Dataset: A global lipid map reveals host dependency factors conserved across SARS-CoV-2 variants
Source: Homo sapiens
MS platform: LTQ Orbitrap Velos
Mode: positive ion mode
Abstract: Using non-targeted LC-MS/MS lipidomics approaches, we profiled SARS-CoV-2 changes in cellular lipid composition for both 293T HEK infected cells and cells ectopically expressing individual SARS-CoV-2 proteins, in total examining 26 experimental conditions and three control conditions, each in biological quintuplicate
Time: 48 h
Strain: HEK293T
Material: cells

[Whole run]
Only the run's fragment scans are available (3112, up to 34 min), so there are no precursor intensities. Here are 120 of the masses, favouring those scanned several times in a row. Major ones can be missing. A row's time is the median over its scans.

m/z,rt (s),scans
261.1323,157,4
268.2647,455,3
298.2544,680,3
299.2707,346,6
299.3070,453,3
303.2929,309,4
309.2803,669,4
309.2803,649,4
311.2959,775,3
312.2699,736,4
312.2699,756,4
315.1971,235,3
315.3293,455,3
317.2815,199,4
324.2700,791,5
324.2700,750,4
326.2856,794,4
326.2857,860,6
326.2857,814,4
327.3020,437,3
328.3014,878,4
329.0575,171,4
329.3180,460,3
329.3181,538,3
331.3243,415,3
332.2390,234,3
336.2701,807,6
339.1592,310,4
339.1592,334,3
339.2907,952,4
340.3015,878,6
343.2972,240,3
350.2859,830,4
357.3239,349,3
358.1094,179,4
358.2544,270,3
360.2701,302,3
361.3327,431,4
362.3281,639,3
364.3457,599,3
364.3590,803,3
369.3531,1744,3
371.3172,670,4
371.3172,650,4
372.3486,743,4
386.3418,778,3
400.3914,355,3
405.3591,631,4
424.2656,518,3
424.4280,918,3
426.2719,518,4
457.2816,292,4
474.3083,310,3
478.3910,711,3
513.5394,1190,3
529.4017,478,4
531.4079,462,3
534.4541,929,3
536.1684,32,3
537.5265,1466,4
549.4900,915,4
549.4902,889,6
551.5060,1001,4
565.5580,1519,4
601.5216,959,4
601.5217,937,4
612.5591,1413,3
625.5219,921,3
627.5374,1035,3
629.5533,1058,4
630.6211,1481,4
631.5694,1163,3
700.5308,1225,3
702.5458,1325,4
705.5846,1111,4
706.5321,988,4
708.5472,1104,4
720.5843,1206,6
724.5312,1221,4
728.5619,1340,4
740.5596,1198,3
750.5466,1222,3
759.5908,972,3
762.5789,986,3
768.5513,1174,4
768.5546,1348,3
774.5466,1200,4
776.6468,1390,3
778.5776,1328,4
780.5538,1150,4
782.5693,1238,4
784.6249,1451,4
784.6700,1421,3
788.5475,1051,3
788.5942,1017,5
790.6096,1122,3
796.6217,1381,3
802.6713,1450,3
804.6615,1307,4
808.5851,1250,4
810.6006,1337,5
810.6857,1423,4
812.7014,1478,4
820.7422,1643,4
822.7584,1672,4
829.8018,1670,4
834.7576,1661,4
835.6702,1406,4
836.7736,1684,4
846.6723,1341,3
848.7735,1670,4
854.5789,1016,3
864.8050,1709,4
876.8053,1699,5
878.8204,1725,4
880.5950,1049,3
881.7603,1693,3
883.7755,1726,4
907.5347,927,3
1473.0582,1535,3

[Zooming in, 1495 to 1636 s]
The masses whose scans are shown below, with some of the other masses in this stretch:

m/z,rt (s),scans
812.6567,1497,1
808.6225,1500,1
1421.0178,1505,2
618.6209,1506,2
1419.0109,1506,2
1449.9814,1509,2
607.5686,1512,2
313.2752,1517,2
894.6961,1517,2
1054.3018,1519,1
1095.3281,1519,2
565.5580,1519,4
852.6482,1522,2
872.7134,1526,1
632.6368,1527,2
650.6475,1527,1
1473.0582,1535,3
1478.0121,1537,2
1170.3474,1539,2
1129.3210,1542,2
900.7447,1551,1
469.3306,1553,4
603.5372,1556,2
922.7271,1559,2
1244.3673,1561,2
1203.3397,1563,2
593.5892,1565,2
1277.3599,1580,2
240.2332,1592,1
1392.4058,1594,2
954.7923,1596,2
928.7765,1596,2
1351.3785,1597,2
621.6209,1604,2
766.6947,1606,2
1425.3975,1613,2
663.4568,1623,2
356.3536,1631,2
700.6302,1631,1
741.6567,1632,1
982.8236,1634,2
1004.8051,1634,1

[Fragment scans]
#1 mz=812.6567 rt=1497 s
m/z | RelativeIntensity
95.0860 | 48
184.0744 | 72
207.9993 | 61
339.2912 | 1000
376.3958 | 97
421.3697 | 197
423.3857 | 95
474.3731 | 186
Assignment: Ion C47H91NO7P+, likely [M+H]+ of C47H90NO7P; structure open. Likely class: Glycerophospholipids.
Annotated peaks:
474.3731 C26H53NO4P+
423.3857 C27H51O3+
421.3697 C27H49O3+
376.3958 C26H50N+
339.2912 C21H39O3+
184.0744 C5H15NO4P+
95.0860 C7H11+

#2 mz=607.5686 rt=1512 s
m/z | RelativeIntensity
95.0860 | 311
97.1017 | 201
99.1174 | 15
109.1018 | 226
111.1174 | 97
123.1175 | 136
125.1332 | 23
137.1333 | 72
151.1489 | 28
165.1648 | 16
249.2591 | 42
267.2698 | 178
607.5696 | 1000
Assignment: The ion is C39H75O4+. Likely class: Glycerolipids.
Annotated peaks:
607.5696 C39H75O4+ precursor
267.2698 C18H35O+
249.2591 C18H33+
165.1648 C12H21+
151.1489 C11H19+
137.1333 C10H17+
125.1332 C9H17+
123.1175 C9H15+
111.1174 C8H15+
109.1018 C8H13+
99.1174 C7H15+
97.1017 C7H13+
95.0860 C7H11+

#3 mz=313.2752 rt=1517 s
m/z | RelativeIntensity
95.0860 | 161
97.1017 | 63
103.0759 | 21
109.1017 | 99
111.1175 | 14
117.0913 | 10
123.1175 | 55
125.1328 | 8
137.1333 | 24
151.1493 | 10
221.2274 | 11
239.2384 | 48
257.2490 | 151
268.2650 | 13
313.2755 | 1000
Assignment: The ion is C19H37O3+. Likely class: Glycerolipids.
Annotated peaks:
313.2755 C19H37O3+ precursor
257.2490 C16H33O2+
239.2384 C16H31O+
221.2274 C16H29+
151.1493 C11H19+
137.1333 C10H17+
125.1328 C9H17+
123.1175 C9H15+
117.0913 C6H13O2+
111.1175 C8H15+
109.1017 C8H13+
103.0759 C5H11O2+
97.1017 C7H13+
95.0860 C7H11+

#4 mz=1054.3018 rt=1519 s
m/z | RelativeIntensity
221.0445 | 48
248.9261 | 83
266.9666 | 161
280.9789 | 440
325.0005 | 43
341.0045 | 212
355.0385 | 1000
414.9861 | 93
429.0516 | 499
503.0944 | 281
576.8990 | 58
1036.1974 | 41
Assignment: Likely siloxane background ion. A better scan would help confirm this.

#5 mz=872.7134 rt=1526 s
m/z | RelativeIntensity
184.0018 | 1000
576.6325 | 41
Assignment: Ion C50H99NO8P+, likely [M+H]+ of C50H98NO8P; structure open. Likely class: Glycerophospholipids. A better scan would help confirm this.
Annotated peaks:
184.0018 C3H7NO6P+

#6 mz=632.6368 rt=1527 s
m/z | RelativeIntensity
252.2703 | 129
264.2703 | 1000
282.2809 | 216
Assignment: Lipid: Cer 18:1;O2/24:0 (C42H83NO3, [M+H-H2O]+). Double-bond positions are not determined.
Annotated peaks:
282.2809 C18H36NO+
264.2703 C18H34N+
252.2703 C17H34N+

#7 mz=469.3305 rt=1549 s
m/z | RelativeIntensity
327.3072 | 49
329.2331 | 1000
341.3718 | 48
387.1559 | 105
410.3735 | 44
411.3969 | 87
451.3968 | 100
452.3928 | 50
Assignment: The ion is C28H46NaO4+. A better scan would help confirm this.

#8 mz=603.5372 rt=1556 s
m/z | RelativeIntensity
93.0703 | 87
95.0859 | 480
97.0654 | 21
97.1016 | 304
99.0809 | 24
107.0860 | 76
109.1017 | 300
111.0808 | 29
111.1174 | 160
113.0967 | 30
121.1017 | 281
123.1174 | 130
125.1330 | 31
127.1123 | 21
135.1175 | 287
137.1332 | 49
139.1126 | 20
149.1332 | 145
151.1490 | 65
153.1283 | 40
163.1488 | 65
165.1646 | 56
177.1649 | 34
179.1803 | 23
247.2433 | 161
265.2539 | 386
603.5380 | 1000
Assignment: Ion C39H71O4+, likely [M+H-H2O]+ of C39H72O5; structure open. Likely class: Glycerolipids.
Annotated peaks:
603.5380 C39H71O4+ precursor
265.2539 C18H33O+
247.2433 C18H31+
179.1803 C13H23+
177.1649 C13H21+
165.1646 C12H21+
163.1488 C12H19+
153.1283 C10H17O+
151.1490 C11H19+
149.1332 C11H17+
139.1126 C9H15O+
137.1332 C10H17+
135.1175 C10H15+
127.1123 C8H15O+
125.1330 C9H17+
123.1174 C9H15+
121.1017 C9H13+
113.0967 C7H13O+
111.1174 C8H15+
111.0808 C7H11O+
109.1017 C8H13+
107.0860 C8H11+
99.0809 C6H11O+
97.1016 C7H13+
97.0654 C6H9O+
95.0859 C7H11+
93.0703 C7H9+

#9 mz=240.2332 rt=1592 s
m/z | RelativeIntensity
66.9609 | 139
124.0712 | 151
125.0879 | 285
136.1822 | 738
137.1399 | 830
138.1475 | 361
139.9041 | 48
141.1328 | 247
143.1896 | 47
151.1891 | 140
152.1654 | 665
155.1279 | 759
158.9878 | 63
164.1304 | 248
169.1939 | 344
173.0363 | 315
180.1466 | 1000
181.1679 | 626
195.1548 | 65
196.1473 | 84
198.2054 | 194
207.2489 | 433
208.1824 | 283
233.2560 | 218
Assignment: Best ion formula, uncertain: C15H30NO+. A better scan would help confirm this. Some main peaks are unassigned, so the spectrum may be mixed.

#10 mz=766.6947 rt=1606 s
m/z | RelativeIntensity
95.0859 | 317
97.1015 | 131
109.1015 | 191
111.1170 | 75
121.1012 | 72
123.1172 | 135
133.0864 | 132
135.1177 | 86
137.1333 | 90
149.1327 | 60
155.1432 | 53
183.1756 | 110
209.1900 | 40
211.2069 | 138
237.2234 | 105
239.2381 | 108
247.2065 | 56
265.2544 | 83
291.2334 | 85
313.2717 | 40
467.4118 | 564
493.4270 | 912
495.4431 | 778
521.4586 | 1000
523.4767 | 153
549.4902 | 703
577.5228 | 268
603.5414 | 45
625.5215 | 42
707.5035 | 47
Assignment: triacylglycerol; TG 44:1; C47H88O6; [M+NH4]+.
Annotated peaks:
577.5228 C37H69O4+
549.4902 C35H65O4+
523.4767 C33H63O4+
521.4586 C33H61O4+
495.4431 C31H59O4+
493.4270 C31H57O4+
467.4118 C29H55O4+
291.2334 C19H31O2+
265.2544 C18H33O+
247.2065 C17H27O+
239.2381 C16H31O+
237.2234 C16H29O+
211.2069 C14H27O+
209.1900 C14H25O+
183.1756 C12H23O+
155.1432 C10H19O+
149.1327 C11H17+
137.1333 C10H17+
135.1177 C10H15+
123.1172 C9H15+
121.1012 C9H13+
111.1170 C8H15+
109.1015 C8H13+
97.1015 C7H13+
95.0859 C7H11+

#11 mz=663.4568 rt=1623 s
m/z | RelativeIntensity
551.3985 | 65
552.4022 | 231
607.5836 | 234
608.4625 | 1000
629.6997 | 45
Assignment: The ion is C42H64O4P+. A better scan would help confirm this. Some main peaks are unassigned, so the spectrum may be mixed.

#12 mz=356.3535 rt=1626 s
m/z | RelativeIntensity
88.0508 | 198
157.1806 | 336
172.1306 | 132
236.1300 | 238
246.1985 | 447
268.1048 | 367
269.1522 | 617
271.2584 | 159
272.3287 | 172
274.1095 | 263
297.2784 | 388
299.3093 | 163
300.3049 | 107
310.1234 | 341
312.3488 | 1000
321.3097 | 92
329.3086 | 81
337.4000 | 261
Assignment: Best ion formula, uncertain: C22H46NO2+. Some main peaks are unassigned, so the spectrum may be mixed.

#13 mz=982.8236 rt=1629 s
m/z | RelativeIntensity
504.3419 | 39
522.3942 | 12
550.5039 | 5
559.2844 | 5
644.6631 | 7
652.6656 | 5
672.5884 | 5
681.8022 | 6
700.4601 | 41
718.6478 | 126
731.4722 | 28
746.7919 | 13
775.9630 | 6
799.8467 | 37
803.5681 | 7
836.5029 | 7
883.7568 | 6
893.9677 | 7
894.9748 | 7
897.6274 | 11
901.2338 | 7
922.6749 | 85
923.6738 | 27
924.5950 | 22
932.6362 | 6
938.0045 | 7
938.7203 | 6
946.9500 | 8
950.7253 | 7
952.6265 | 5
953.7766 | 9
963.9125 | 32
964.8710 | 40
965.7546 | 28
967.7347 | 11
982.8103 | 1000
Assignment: The ion is C58H113NO8P+. This ion alone may not settle the call.

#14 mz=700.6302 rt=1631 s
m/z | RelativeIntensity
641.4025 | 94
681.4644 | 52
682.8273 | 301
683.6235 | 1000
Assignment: Best ion formula, uncertain: C42H86NO4S+. A better scan would help confirm this.

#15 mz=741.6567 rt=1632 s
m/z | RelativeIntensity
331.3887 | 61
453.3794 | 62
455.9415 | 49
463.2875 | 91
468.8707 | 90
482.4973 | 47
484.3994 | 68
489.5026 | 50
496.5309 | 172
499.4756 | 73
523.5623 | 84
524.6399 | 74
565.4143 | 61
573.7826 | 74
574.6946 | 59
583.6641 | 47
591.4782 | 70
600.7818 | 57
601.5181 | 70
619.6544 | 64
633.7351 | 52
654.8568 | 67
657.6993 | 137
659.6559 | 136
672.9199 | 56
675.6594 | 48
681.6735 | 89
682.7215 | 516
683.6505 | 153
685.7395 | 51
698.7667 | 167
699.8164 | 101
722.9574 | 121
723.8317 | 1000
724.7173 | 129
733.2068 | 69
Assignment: Best ion formula, uncertain: C44H89N2O4S+. This ion alone may not settle the call.

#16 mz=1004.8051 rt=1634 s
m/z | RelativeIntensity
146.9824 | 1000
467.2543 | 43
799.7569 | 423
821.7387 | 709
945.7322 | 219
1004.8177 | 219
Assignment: Ion C58H112NNaO8P+, likely [M+Na]+ of C58H112NO8P; structure open. Likely class: Glycerophospholipids.
Annotated peaks:
1004.8177 C58H112NNaO8P+ precursor
945.7322 C55H103NaO8P+
467.2543 C23H41NaO6P+
146.9824 C2H5NaO4P+

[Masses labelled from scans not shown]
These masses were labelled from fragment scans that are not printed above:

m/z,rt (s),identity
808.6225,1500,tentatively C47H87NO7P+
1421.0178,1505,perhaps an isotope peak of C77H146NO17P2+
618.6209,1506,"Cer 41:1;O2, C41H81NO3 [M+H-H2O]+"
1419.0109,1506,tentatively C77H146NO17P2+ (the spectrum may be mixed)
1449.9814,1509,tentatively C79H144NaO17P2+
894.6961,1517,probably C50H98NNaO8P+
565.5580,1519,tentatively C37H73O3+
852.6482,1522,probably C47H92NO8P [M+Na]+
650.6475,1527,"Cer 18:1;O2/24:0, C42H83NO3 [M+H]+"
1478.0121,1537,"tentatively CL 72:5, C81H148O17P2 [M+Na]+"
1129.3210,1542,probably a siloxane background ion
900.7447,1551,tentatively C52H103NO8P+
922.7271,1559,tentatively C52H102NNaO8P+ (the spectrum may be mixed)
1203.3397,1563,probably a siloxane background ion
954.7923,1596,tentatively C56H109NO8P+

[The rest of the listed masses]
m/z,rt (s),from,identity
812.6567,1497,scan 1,probably C47H90NO7P [M+H]+
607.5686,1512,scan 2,C39H75O4+
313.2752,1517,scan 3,C19H37O3+
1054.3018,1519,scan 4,probably a siloxane background ion
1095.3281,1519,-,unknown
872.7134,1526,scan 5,probably C50H98NO8P [M+H]+
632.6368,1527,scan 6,"Cer 18:1;O2/24:0, C42H83NO3 [M+H-H2O]+"
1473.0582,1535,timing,probably [M+NH4]+ of the molecule that gives 1478.0121 (tentatively CL 72:5)
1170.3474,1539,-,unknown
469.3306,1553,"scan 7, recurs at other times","probably C28H46NaO4+ (perhaps background, or a peak's tail)"
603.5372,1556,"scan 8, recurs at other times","probably C39H72O5 [M+H-H2O]+ (perhaps background, or a peak's tail)"
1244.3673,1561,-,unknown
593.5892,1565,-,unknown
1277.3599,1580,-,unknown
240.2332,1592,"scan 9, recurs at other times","tentatively C15H30NO+ (the spectrum may be mixed) (perhaps background, or a peak's tail)"
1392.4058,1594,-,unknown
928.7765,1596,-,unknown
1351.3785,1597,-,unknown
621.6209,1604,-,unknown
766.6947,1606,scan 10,"TG 44:1, C47H88O6 [M+NH4]+"
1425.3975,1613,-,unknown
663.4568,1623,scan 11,probably C42H64O4P+ (the spectrum may be mixed)
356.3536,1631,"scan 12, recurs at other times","tentatively C22H46NO2+ (the spectrum may be mixed) (perhaps background, or a peak's tail)"
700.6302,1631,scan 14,tentatively C42H86NO4S+
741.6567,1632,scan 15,tentatively C44H89N2O4S+
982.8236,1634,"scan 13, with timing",probably [M+H]+ of the molecule that gives 1004.8051 (C58H112NO8P)
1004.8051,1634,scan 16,probably C58H112NO8P [M+Na]+

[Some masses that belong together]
- At 1537 s, 2 masses probably come from one molecule, tentatively CL 72:5 (C81H148O17P2): 1478.0121 [M+Na]+ and 1473.0582 [M+NH4]+.
- At 1634 s, 2 masses probably come from one molecule, C58H112NO8P: 1004.8051 [M+Na]+ and 982.8236 [M+H]+.